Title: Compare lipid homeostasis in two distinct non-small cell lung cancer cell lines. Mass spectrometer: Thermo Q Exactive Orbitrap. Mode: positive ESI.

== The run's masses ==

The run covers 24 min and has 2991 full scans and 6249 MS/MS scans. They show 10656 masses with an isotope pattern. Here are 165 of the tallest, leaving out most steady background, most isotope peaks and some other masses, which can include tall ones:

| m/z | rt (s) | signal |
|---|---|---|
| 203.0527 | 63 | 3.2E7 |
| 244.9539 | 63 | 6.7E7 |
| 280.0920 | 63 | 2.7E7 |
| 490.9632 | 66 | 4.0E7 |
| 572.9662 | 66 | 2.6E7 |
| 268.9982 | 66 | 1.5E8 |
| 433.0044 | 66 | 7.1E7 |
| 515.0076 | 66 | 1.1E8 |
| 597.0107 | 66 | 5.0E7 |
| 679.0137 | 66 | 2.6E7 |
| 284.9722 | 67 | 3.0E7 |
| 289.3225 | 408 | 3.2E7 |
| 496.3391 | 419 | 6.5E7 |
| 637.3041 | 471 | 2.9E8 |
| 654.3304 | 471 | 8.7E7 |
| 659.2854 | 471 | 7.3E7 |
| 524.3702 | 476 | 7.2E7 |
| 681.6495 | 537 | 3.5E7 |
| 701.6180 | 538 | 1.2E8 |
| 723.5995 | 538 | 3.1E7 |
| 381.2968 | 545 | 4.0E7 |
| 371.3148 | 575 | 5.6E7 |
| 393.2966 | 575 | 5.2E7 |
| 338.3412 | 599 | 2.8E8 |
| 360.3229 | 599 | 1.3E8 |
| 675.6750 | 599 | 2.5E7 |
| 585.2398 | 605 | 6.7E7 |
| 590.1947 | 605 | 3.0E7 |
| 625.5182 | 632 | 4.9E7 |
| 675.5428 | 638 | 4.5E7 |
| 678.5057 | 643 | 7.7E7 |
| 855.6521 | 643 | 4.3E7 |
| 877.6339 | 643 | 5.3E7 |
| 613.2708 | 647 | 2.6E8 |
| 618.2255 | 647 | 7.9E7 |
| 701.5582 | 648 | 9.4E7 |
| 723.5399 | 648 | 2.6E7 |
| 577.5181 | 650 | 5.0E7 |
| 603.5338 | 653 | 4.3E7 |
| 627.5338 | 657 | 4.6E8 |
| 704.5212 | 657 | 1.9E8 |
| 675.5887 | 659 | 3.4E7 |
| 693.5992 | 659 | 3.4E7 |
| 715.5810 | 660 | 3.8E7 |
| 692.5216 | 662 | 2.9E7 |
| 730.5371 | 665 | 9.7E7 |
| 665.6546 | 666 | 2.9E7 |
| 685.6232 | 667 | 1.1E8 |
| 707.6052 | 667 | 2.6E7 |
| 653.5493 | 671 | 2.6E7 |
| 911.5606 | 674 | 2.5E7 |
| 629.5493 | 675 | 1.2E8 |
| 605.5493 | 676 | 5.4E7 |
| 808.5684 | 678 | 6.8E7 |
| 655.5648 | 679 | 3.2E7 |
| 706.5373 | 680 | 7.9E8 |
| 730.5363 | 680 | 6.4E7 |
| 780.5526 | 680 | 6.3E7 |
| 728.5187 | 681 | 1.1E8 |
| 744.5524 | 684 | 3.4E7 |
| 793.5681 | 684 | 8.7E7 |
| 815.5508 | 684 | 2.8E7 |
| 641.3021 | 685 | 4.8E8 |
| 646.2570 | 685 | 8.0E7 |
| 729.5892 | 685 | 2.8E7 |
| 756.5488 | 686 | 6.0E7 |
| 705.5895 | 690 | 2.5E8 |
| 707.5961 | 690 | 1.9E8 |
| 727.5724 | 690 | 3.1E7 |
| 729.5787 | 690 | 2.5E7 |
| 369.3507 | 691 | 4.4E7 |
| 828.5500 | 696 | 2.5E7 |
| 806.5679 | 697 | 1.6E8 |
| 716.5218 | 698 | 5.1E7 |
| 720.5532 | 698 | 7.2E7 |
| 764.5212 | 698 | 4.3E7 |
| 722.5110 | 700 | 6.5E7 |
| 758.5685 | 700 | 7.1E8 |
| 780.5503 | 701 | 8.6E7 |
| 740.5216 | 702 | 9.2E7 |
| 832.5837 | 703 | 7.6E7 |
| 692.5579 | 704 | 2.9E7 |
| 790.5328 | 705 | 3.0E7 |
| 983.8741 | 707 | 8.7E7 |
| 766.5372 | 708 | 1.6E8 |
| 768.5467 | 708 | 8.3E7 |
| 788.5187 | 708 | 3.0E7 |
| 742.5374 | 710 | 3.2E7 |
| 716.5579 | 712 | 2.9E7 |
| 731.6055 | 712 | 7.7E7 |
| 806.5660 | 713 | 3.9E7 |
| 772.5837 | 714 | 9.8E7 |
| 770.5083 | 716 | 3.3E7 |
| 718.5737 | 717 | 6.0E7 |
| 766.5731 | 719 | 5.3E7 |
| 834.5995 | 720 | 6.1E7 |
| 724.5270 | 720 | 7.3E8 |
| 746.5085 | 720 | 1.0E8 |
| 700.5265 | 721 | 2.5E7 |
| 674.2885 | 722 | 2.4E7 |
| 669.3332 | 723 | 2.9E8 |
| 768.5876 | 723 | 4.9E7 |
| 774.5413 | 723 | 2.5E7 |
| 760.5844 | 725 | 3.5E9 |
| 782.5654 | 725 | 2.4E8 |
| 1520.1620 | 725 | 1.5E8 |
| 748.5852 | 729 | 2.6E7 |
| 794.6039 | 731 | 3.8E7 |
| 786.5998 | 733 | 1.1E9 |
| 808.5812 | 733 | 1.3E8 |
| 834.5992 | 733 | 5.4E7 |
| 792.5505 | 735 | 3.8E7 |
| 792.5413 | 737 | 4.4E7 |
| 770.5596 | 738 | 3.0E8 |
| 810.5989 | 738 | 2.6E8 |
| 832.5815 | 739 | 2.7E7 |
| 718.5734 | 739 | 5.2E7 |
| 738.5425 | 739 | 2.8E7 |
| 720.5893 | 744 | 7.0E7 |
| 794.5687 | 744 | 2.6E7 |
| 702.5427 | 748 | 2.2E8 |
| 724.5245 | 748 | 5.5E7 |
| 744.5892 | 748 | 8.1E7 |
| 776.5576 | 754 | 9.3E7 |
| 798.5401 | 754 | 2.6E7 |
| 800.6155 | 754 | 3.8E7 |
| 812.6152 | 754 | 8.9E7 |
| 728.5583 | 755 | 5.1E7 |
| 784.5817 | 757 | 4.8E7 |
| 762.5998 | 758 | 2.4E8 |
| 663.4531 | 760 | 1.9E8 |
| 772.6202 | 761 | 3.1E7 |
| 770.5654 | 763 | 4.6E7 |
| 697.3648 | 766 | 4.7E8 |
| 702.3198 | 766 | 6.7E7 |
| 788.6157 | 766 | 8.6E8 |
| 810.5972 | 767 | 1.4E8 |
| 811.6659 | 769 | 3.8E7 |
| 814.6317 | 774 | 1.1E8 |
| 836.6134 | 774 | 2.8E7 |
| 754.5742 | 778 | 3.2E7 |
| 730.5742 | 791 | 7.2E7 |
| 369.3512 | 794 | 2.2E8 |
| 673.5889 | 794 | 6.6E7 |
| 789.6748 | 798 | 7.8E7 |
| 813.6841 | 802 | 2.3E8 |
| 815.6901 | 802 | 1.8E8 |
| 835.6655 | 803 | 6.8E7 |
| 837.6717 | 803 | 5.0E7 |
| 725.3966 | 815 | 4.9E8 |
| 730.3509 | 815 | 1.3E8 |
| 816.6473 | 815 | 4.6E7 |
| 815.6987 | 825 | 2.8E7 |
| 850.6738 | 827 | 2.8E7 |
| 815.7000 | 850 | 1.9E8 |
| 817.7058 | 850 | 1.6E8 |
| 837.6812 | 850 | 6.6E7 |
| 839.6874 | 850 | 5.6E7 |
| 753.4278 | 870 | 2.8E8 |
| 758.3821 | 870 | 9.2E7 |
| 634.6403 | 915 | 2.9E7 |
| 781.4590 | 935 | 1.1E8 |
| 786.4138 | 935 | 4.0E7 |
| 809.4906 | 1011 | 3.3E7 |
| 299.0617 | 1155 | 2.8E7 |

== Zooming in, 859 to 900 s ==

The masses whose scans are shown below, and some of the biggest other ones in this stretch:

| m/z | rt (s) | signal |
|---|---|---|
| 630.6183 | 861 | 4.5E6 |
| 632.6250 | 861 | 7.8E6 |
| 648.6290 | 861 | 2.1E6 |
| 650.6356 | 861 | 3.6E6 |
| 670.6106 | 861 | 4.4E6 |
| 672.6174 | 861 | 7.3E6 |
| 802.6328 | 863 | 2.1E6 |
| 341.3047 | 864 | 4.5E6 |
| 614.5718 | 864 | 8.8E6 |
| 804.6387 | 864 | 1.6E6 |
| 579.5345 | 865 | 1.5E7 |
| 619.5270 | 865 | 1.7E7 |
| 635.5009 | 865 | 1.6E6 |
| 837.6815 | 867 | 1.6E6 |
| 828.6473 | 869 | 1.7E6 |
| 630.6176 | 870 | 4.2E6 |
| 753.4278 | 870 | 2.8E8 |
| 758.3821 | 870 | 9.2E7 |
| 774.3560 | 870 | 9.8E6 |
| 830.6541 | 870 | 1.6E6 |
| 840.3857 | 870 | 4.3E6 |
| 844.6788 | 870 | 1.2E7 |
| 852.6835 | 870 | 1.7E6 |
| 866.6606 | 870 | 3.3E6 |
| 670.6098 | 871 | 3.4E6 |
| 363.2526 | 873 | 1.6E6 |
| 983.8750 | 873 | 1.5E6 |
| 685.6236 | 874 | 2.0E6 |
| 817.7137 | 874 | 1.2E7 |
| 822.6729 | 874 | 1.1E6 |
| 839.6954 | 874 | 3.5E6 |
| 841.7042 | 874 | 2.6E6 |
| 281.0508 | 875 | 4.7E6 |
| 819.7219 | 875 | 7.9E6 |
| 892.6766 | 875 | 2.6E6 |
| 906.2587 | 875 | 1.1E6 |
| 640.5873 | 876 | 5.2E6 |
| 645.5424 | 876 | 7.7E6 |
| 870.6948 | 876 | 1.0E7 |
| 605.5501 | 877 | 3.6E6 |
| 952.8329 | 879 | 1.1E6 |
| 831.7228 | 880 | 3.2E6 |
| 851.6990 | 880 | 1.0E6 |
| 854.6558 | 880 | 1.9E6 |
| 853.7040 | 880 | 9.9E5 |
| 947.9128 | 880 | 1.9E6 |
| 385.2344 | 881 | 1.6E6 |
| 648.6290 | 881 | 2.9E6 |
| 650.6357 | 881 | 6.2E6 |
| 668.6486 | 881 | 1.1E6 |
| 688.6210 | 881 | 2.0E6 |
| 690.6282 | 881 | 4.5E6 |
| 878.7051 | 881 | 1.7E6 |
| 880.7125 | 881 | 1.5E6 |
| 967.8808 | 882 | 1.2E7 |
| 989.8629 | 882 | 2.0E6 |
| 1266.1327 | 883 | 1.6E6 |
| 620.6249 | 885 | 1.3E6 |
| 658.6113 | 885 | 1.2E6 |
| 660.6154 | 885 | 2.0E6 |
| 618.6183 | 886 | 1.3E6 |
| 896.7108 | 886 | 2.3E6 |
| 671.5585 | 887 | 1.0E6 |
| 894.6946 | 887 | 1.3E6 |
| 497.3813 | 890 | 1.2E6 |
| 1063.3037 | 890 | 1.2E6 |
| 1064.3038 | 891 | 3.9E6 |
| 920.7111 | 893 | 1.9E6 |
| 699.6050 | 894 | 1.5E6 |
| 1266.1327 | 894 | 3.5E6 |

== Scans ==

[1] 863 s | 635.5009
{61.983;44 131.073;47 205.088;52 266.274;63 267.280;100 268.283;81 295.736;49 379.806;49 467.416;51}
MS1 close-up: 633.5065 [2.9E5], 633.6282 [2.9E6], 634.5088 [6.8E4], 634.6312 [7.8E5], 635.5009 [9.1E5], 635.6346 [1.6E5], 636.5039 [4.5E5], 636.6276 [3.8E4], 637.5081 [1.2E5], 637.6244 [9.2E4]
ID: The ion is C37H72KO5+. Another ion of the same compound would help confirm this. Much of the strong signal is not assigned to this ion.

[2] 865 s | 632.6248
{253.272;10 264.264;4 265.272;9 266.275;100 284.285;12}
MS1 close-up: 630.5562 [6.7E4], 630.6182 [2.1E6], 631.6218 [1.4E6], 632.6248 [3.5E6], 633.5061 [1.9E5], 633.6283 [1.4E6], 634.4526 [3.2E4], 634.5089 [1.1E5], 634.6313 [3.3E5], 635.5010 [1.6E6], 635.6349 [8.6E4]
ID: Best ion formula, uncertain: C42H80NO2+. The selected precursor is its M+2 isotope peak.

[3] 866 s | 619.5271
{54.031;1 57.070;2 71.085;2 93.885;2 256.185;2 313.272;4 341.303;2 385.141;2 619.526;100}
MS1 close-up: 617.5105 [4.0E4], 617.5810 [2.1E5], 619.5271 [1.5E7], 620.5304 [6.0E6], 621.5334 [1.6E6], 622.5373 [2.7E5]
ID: Appears at about the same time as scan 1, and the two masses fit one molecule, C37H72O5, as [M+K]+ there and [M+Na]+ here. The ion is then C37H72NaO5+.

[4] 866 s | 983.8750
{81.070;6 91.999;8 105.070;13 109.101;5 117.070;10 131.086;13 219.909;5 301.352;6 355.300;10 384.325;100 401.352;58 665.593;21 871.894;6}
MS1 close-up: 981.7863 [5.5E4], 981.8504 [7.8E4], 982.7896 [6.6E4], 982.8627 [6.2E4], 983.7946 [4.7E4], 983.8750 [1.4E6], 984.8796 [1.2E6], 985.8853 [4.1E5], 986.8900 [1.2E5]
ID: Small ions: 131.086 C10H11+, 117.070 C9H9+, 105.070 C8H9+, 81.070 C6H9+. Formula: undetermined. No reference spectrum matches.

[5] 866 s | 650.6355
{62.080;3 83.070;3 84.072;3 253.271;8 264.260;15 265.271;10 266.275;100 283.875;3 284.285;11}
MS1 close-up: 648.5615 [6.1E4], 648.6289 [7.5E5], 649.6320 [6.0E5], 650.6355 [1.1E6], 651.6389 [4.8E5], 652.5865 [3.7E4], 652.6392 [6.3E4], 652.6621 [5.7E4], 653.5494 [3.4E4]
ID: Best ion formula, uncertain: C42H82NO3+. The selected precursor is its M+2 isotope peak.

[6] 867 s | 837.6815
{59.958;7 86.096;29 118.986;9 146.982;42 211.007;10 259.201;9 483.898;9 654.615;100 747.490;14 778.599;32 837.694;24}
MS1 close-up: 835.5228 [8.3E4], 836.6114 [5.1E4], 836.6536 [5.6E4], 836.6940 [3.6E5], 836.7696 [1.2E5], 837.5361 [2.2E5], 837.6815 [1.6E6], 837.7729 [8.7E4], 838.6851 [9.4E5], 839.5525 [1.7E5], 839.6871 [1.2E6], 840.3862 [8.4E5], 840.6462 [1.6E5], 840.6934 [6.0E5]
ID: Probably SM 42:1;O2, C47H95N2O6P, as [M+Na]+.
Peak assignments:
  86.096: C5H12N+
  118.986: CH5NaO3P+
  146.982: C2H5NaO4P+
  259.201: C13H27N2O3+

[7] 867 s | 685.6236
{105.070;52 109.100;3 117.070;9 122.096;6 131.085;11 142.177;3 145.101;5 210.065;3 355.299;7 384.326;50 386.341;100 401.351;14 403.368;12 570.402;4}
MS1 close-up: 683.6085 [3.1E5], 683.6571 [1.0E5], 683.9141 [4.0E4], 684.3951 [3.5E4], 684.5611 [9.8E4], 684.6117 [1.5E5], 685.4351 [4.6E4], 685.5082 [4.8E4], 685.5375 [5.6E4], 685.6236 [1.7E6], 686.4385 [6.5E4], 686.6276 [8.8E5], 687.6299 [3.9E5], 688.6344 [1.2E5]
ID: Best ion formula, uncertain: C44H81N2O3+.
Peak assignments:
  105.070: C8H9+
  117.070: C9H9+
  122.096: C8H12N+
  131.085: C10H11+
  145.101: C11H13+
  355.299: C25H39O+
  384.326: C26H42NO+
  386.341: C26H44NO+
  401.351: C26H45N2O+
  403.368: C26H47N2O+
Candidates for C44H80N2O3 [M+H]+, with the chance of each:
  CCCCCCCCCCCCCCCCCC(=O)NCc1cccc(CNC(=O)CCCCCCCCCCC(O)CCCCCC)c1 0.15
  CCCCCCCCCCCCCCCCCC(=O)NCc1ccc(CNC(=O)CCCCCCCCCCC(O)CCCCCC)cc1 (in silico) 0.04
  other 0.81

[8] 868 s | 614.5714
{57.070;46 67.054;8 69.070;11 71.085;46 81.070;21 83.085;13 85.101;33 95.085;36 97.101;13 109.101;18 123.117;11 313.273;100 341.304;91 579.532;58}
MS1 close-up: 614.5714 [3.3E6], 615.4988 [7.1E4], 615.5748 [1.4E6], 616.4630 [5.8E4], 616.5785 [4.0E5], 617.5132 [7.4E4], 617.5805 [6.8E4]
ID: Comes out with scan 1, and together they fit one molecule, C37H72O5, as [M+K]+ there and [M+NH4]+ here. DG 16:0_18:0, C37H72O5, [M+NH4]+; diacylglycerol by its class-specific fragments.
Peak assignments:
  57.070: C4H9+
  67.054: C5H7+
  69.070: C5H9+
  71.085: C5H11+
  81.070: C6H9+
  83.085: C6H11+
  85.101: C6H13+
  95.085: C7H11+
  97.101: C7H13+
  109.101: C8H13+
  123.117: C9H15+
  313.273: C19H37O3+
  341.304: C21H41O3+
  579.532: C37H71O4+ loss of H2O + NH3

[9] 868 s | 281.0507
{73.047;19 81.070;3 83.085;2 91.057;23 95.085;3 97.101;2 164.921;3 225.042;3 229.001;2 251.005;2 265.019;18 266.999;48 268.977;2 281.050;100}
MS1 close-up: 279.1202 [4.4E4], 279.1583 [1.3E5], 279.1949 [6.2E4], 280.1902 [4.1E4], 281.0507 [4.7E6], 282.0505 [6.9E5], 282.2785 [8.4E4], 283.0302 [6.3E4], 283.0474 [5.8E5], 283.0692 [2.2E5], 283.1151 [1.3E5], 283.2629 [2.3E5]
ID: Likely siloxane background ion.

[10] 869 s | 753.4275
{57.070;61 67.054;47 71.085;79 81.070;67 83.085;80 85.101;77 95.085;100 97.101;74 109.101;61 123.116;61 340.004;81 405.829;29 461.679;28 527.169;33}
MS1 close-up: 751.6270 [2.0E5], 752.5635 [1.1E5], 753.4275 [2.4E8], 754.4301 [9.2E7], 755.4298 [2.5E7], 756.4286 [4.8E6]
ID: Small ions: 123.116 C9H15+, 109.101 C8H13+, 97.101 C7H13+, 95.085 C7H11+, 85.101 C6H13+, 83.085 C6H11+, 81.070 C6H9+, 71.085 C5H11+, 67.054 C5H7+, 57.070 C4H9+. Formula: undetermined. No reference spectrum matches.

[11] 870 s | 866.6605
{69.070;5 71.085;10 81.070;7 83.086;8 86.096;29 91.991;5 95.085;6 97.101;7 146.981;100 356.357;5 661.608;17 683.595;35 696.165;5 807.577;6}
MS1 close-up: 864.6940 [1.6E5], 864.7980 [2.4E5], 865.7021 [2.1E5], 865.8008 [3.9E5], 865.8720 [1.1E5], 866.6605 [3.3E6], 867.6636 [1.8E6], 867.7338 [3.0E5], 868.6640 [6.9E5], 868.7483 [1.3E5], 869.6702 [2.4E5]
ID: Probably PC 40:1, C48H94NO8P, as [M+Na]+. Another ion of the same compound would help confirm this.
Peak assignments:
  69.070: C5H9+
  71.085: C5H11+
  81.070: C6H9+
  83.086: C6H11+
  86.096: C5H12N+
  95.085: C7H11+
  97.101: C7H13+
  146.981: C2H5NaO4P+
  661.608: C41H82NaO4+

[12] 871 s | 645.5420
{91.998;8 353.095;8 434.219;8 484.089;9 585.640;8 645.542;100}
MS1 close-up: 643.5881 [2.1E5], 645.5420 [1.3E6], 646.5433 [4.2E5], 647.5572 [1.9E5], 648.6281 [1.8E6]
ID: The ion is C39H74NaO5+. Another ion of the same compound would help confirm this.

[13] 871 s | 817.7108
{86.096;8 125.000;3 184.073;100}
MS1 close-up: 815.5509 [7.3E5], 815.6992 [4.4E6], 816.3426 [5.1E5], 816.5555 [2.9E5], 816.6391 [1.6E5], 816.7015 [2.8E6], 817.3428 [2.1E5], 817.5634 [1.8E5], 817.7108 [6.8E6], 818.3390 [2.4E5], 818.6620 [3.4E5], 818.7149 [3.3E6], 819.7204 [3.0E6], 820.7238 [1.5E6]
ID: C47H98N2O6P+; most likely C47H97N2O6P as [M+H]+. No structure assigned. Class: Sphingolipids.
Peak assignments:
  86.096: C5H12N+
  184.073: C5H15NO4P+

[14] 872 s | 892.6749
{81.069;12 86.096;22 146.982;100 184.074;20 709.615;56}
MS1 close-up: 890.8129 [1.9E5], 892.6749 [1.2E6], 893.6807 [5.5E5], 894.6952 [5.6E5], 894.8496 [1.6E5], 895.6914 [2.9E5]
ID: Lipid PC 42:2 (C50H96NO8P, [M+Na]+); chains and positions are not fixed. Another ion of the same compound would help confirm this.
Peak assignments:
  81.069: C6H9+
  86.096: C5H12N+
  146.982: C2H5NaO4P+

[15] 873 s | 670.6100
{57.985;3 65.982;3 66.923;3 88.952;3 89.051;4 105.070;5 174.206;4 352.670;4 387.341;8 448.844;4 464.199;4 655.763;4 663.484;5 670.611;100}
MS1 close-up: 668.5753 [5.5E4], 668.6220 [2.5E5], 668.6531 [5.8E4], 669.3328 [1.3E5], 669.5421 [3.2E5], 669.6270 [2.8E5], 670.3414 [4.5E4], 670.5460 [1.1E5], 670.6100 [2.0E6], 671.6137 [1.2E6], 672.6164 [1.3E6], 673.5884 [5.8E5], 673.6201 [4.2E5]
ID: The ion is C42H81NNaO3+. Another ion of the same compound would help confirm this.

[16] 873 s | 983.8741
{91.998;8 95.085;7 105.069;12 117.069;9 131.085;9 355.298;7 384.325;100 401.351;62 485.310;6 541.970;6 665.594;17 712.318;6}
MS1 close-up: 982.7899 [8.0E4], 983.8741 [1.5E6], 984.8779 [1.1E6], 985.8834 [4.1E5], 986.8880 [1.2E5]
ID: Small ions: 131.085 C10H11+, 117.069 C9H9+, 105.069 C8H9+, 95.085 C7H11+. Formula: undetermined. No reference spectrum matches.

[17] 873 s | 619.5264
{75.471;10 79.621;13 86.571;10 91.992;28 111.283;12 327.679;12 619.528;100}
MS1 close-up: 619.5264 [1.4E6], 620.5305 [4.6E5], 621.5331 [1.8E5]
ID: Appears at about the same time as scan 8, and together they fit one molecule, C37H72O5, as [M+NH4]+ there and [M+Na]+ here. So this ion is probably C37H72NaO5+.

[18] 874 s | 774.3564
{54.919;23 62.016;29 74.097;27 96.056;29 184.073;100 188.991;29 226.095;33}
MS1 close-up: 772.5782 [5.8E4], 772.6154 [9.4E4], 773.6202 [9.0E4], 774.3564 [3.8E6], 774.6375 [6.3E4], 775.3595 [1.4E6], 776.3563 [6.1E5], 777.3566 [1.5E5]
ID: Small ions: 96.056 C4H6N3+, 74.097 C4H12N+. Formula: undetermined. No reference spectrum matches.

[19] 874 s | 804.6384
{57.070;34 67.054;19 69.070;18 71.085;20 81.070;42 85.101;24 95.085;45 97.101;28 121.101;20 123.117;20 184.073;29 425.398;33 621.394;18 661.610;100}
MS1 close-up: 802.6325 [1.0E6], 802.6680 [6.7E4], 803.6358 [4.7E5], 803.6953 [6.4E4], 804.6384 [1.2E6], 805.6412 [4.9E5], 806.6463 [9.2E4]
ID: Best ion formula, uncertain: C45H89NO8P+. The selected precursor is its M+2 isotope peak.

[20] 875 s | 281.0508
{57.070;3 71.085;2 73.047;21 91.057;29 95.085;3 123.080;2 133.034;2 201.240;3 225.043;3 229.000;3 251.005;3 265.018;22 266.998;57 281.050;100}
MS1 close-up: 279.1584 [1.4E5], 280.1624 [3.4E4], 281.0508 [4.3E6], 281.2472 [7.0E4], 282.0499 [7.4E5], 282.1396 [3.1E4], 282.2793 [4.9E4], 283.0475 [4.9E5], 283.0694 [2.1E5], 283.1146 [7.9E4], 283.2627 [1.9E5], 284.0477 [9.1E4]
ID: Likely siloxane background ion.

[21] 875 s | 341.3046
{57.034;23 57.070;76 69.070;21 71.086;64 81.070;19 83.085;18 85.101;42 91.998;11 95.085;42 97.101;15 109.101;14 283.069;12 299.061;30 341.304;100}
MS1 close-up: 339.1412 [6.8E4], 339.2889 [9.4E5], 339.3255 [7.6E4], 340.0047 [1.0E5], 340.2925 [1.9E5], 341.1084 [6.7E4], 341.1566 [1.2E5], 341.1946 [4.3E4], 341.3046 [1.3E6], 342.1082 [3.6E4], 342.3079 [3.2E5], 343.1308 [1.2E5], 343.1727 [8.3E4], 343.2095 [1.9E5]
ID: Elutes with scan 8, which has this ion among its fragments, so it may be a piece formed before the scan. Going by this scan only: Probably MG 18:0, C21H42O4, as [M+H-H2O]+.
Peak assignments:
  57.034: C3H5O+
  57.070: C4H9+
  69.070: C5H9+
  71.086: C5H11+
  81.070: C6H9+
  83.085: C6H11+
  85.101: C6H13+
  95.085: C7H11+
  97.101: C7H13+
  109.101: C8H13+
  341.304: precursor

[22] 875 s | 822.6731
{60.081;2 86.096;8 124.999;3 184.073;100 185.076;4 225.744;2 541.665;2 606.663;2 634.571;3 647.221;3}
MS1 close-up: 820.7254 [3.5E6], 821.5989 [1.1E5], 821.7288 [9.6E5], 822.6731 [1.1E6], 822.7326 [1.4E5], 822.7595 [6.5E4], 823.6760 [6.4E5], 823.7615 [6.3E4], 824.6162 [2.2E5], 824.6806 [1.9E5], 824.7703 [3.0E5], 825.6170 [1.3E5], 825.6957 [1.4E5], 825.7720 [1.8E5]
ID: Best ion formula, uncertain: C47H94NNaO6P+. Another ion of the same compound would help confirm this.
Peak assignments:
  86.096: C5H12N+

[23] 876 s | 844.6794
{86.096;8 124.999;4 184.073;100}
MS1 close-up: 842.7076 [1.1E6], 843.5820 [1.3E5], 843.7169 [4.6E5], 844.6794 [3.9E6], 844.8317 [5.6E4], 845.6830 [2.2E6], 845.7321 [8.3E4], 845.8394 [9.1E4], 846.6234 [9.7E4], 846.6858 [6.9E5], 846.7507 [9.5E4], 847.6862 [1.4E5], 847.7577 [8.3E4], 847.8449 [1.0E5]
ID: Comes out with scan 11, and the two masses fit one molecule, C48H94NO8P, as [M+Na]+ there and [M+H]+ here. PC 40:1, C48H94NO8P, [M+H]+; phosphatidylcholine by its class-specific fragments.
Peak assignments:
  86.096: C5H12N+
  184.073: C5H15NO4P+

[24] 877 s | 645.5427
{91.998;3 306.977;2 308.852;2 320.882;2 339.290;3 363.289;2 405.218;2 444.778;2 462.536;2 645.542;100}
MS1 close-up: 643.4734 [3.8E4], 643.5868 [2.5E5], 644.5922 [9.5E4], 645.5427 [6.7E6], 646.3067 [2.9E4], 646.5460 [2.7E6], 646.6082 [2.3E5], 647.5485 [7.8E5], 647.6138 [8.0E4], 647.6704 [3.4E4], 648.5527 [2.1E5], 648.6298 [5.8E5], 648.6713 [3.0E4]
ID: The ion is C39H74NaO5+. Another ion of the same compound would help confirm this.

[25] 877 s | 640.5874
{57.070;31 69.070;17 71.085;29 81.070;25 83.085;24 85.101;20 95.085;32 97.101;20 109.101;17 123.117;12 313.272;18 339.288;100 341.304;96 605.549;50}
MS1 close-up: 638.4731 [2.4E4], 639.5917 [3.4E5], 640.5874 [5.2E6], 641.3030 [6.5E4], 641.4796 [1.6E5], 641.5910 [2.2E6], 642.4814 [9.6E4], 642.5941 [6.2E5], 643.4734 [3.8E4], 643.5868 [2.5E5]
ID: DG 18:0_18:1, C39H74O5, [M+NH4]+; diacylglycerol by its class-specific fragments.
Peak assignments:
  57.070: C4H9+
  69.070: C5H9+
  71.085: C5H11+
  81.070: C6H9+
  83.085: C6H11+
  85.101: C6H13+
  95.085: C7H11+
  97.101: C7H13+
  109.101: C8H13+
  123.117: C9H15+
  313.272: C19H37O3+
  339.288: C21H39O3+
  341.304: C21H41O3+
  605.549: C39H73O4+ loss of H2O + NH3

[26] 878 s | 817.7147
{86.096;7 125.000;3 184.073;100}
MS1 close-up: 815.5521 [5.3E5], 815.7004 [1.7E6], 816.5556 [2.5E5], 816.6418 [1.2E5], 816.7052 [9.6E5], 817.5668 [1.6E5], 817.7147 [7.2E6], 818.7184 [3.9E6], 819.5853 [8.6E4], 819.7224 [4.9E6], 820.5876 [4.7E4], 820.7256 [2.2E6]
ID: C47H98N2O6P+; most likely C47H97N2O6P as [M+H]+. No structure assigned. Class: Sphingolipids.
Peak assignments:
  86.096: C5H12N+
  184.073: C5H15NO4P+

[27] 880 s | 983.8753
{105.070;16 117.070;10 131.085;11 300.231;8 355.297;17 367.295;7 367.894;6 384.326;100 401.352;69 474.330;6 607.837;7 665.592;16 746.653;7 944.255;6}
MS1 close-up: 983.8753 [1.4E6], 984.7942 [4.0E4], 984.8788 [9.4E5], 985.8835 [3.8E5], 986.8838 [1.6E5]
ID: Small ions: 131.085 C10H11+, 117.070 C9H9+, 105.070 C8H9+. Formula: undetermined. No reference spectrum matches.

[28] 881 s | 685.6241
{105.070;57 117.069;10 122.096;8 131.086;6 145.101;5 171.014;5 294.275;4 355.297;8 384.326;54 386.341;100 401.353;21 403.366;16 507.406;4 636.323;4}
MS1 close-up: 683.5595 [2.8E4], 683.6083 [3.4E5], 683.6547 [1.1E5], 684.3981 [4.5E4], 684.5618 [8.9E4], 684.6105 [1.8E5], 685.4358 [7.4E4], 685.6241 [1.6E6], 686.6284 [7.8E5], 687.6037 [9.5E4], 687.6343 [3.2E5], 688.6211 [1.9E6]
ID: Best ion formula, uncertain: C44H81N2O3+.
Peak assignments:
  105.070: C8H9+
  117.069: C9H9+
  122.096: C8H12N+
  131.086: C10H11+
  145.101: C11H13+
  384.326: C26H42NO+
  386.341: C26H44NO+
  401.353: C26H45N2O+
  403.366: C26H47N2O+
Candidates for C44H80N2O3 [M+H]+, with the chance of each:
  CCCCCCCCCCCCCCCCCC(=O)NCc1cccc(CNC(=O)CCCCCCCCCCC(O)CCCCCC)c1 0.15
  CCCCCCCCCCCCCCCCCC(=O)NCc1ccc(CNC(=O)CCCCCCCCCCC(O)CCCCCC)cc1 (in silico) 0.04
  other 0.81

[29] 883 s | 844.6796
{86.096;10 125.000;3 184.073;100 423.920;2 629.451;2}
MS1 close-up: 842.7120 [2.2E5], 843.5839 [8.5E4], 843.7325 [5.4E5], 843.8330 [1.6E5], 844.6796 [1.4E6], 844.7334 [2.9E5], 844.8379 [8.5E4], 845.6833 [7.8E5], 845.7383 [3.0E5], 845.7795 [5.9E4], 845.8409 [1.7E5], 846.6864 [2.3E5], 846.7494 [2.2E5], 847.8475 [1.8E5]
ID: This mass peaks at the same time as that of scan 11, and the two masses fit one molecule, C48H94NO8P, as [M+Na]+ there and [M+H]+ here. Level 3: PC 40:1 | C48H94NO8P | [M+H]+.
Peak assignments:
  86.096: C5H12N+
  184.073: C5H15NO4P+

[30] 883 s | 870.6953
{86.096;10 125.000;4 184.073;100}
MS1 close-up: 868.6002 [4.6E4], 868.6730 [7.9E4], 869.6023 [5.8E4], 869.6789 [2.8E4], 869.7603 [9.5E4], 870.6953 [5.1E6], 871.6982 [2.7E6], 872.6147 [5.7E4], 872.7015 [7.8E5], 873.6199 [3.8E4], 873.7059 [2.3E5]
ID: Elutes with scan 14, and together they fit one molecule, C50H96NO8P, as [M+Na]+ there and [M+H]+ here. That would make the ion C50H97NO8P+.
Peak assignments:
  86.096: C5H12N+
  184.073: C5H15NO4P+

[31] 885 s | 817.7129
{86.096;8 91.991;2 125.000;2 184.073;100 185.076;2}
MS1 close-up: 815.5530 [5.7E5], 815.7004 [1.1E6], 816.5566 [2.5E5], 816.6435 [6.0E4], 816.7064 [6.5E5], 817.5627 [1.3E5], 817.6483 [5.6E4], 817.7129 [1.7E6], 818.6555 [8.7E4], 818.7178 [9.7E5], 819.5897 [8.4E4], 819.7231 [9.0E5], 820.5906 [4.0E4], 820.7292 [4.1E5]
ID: SM 42:0;O2, C47H97N2O6P, [M+H]+; sphingomyelin by its class-specific fragments.
Peak assignments:
  86.096: C5H12N+
  184.073: C5H15NO4P+

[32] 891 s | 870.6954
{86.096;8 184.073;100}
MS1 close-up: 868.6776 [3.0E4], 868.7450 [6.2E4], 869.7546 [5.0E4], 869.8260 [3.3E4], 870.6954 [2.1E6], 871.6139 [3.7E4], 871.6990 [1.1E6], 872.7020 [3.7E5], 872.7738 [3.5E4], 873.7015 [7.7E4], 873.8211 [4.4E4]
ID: This mass peaks at the same time as that of scan 14, and the two masses fit one molecule, C50H96NO8P, as [M+Na]+ there and [M+H]+ here. Level 3: PC 42:2 | C50H96NO8P | [M+H]+.
Peak assignments:
  86.096: C5H12N+
  184.073: C5H15NO4P+

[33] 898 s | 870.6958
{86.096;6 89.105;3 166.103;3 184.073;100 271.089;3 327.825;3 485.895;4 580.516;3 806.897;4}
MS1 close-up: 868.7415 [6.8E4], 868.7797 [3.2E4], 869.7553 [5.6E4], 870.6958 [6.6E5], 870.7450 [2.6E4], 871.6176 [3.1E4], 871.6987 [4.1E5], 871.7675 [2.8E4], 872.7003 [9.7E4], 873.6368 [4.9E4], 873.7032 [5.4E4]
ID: This mass peaks at the same time as that of scan 14, and the two masses fit one molecule, C50H96NO8P, as [M+Na]+ there and [M+H]+ here. [M+H]+ of PC 42:2, C50H96NO8P (rule-based lipid annotation). Sum composition; the individual chains are not resolved.
Peak assignments:
  86.096: C5H12N+
  184.073: C5H15NO4P+

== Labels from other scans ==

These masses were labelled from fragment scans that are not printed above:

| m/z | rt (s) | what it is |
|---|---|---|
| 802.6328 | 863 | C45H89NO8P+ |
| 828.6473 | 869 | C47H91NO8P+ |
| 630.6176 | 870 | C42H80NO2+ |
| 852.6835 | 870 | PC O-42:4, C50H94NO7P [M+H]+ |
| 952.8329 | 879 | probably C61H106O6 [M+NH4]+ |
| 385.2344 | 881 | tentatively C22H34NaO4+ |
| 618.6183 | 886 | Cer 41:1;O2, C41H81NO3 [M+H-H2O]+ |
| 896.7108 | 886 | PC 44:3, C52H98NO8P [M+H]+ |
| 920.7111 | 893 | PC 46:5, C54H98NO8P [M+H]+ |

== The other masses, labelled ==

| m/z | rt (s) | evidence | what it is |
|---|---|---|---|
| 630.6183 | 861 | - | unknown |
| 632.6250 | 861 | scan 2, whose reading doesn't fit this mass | unknown |
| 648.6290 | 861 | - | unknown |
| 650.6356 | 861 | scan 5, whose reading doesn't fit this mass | unknown |
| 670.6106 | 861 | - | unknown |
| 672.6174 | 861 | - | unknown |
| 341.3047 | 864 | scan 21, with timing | likely MG 18:0, C21H42O4 [M+H-H2O]+, though it may just be an in-source fragment of the molecule that gives 614.5718 (DG 16:0_18:0) |
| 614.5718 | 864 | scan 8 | DG 16:0_18:0, C37H72O5 [M+NH4]+ |
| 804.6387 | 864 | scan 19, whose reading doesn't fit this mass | unknown |
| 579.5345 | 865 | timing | probably [M+H-H2O]+ of the molecule that gives 614.5718 (DG 16:0_18:0) |
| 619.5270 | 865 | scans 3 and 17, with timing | probably [M+Na]+ of the molecule that gives 614.5718 (DG 16:0_18:0) |
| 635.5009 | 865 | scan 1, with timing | probably [M+K]+ of the molecule that gives 614.5718 (DG 16:0_18:0) |
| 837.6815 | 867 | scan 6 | likely SM 42:1;O2, C47H95N2O6P [M+Na]+ |
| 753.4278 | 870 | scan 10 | unknown |
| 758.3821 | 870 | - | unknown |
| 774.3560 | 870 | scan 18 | unknown |
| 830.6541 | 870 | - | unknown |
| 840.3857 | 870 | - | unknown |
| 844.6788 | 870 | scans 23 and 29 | PC 40:1, C48H94NO8P [M+H]+ |
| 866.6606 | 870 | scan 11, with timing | probably [M+Na]+ of the molecule that gives 844.6788 (PC 40:1) |
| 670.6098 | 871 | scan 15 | probably C42H81NNaO3+ |
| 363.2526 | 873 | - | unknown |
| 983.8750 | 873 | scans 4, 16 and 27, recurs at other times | unknown (perhaps background, or a peak's tail) |
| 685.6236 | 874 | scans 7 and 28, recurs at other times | tentatively C44H81N2O3+ (perhaps background, or a peak's tail) |
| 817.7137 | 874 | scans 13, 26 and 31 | SM 42:0;O2, C47H97N2O6P [M+H]+ |
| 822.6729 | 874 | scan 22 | tentatively C47H94NNaO6P+ |
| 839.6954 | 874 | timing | probably [M+Na]+ of the molecule that gives 817.7137 (SM 42:0;O2) |
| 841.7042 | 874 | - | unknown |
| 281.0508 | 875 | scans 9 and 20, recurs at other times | probably a siloxane background ion (perhaps background, or a peak's tail) |
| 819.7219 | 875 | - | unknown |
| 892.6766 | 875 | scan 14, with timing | probably [M+Na]+ of the molecule that gives 870.6948 (PC 42:2) |
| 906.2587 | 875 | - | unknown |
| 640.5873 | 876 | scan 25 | DG 18:0_18:1, C39H74O5 [M+NH4]+ |
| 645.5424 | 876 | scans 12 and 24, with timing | probably [M+Na]+ of the molecule that gives 640.5873 (DG 18:0_18:1) |
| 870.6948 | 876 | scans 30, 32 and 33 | PC 42:2, C50H96NO8P [M+H]+ |
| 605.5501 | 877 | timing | probably [M+H-H2O]+ of the molecule that gives 640.5873 (DG 18:0_18:1) |
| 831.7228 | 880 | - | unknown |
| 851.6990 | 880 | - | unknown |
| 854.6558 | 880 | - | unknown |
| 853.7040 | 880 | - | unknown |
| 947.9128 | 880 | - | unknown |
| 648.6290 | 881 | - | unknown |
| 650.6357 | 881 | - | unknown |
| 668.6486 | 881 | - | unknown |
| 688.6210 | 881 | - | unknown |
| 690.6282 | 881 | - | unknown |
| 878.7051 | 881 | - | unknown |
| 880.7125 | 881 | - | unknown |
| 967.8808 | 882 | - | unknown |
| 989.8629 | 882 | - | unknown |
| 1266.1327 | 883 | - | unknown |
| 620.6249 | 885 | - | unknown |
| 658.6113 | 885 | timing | probably [M+Na]+ of the molecule that gives 618.6183 (Cer 41:1;O2) |
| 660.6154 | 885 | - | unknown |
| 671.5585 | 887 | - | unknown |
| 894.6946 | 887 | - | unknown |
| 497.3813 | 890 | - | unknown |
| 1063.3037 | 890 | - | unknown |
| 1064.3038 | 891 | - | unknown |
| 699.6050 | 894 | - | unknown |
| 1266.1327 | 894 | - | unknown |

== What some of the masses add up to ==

- At 864 s, 4 masses probably come from one molecule, DG 16:0_18:0 (C37H72O5): 614.5718 [M+NH4]+, 619.5270 [M+Na]+, 635.5009 [M+K]+ and 579.5345 [M+H-H2O]+.
- At 870 s, 2 masses probably come from one molecule, PC 40:1 (C48H94NO8P): 844.6788 [M+H]+ and 866.6606 [M+Na]+.
- At 874 s, 2 masses probably come from one molecule, SM 42:0;O2 (C47H97N2O6P): 817.7137 [M+H]+ and 839.6954 [M+Na]+.
- At 876 s, 2 masses probably come from one molecule, PC 42:2 (C50H96NO8P): 870.6948 [M+H]+ and 892.6766 [M+Na]+.
- At 876 s, 3 masses probably come from one molecule, DG 18:0_18:1 (C39H74O5): 640.5873 [M+NH4]+, 645.5424 [M+Na]+ and 605.5501 [M+H-H2O]+.
- At 886 s, 2 masses probably come from one molecule, Cer 41:1;O2 (C41H81NO3): 618.6183 [M+H-H2O]+ and 658.6113 [M+Na]+.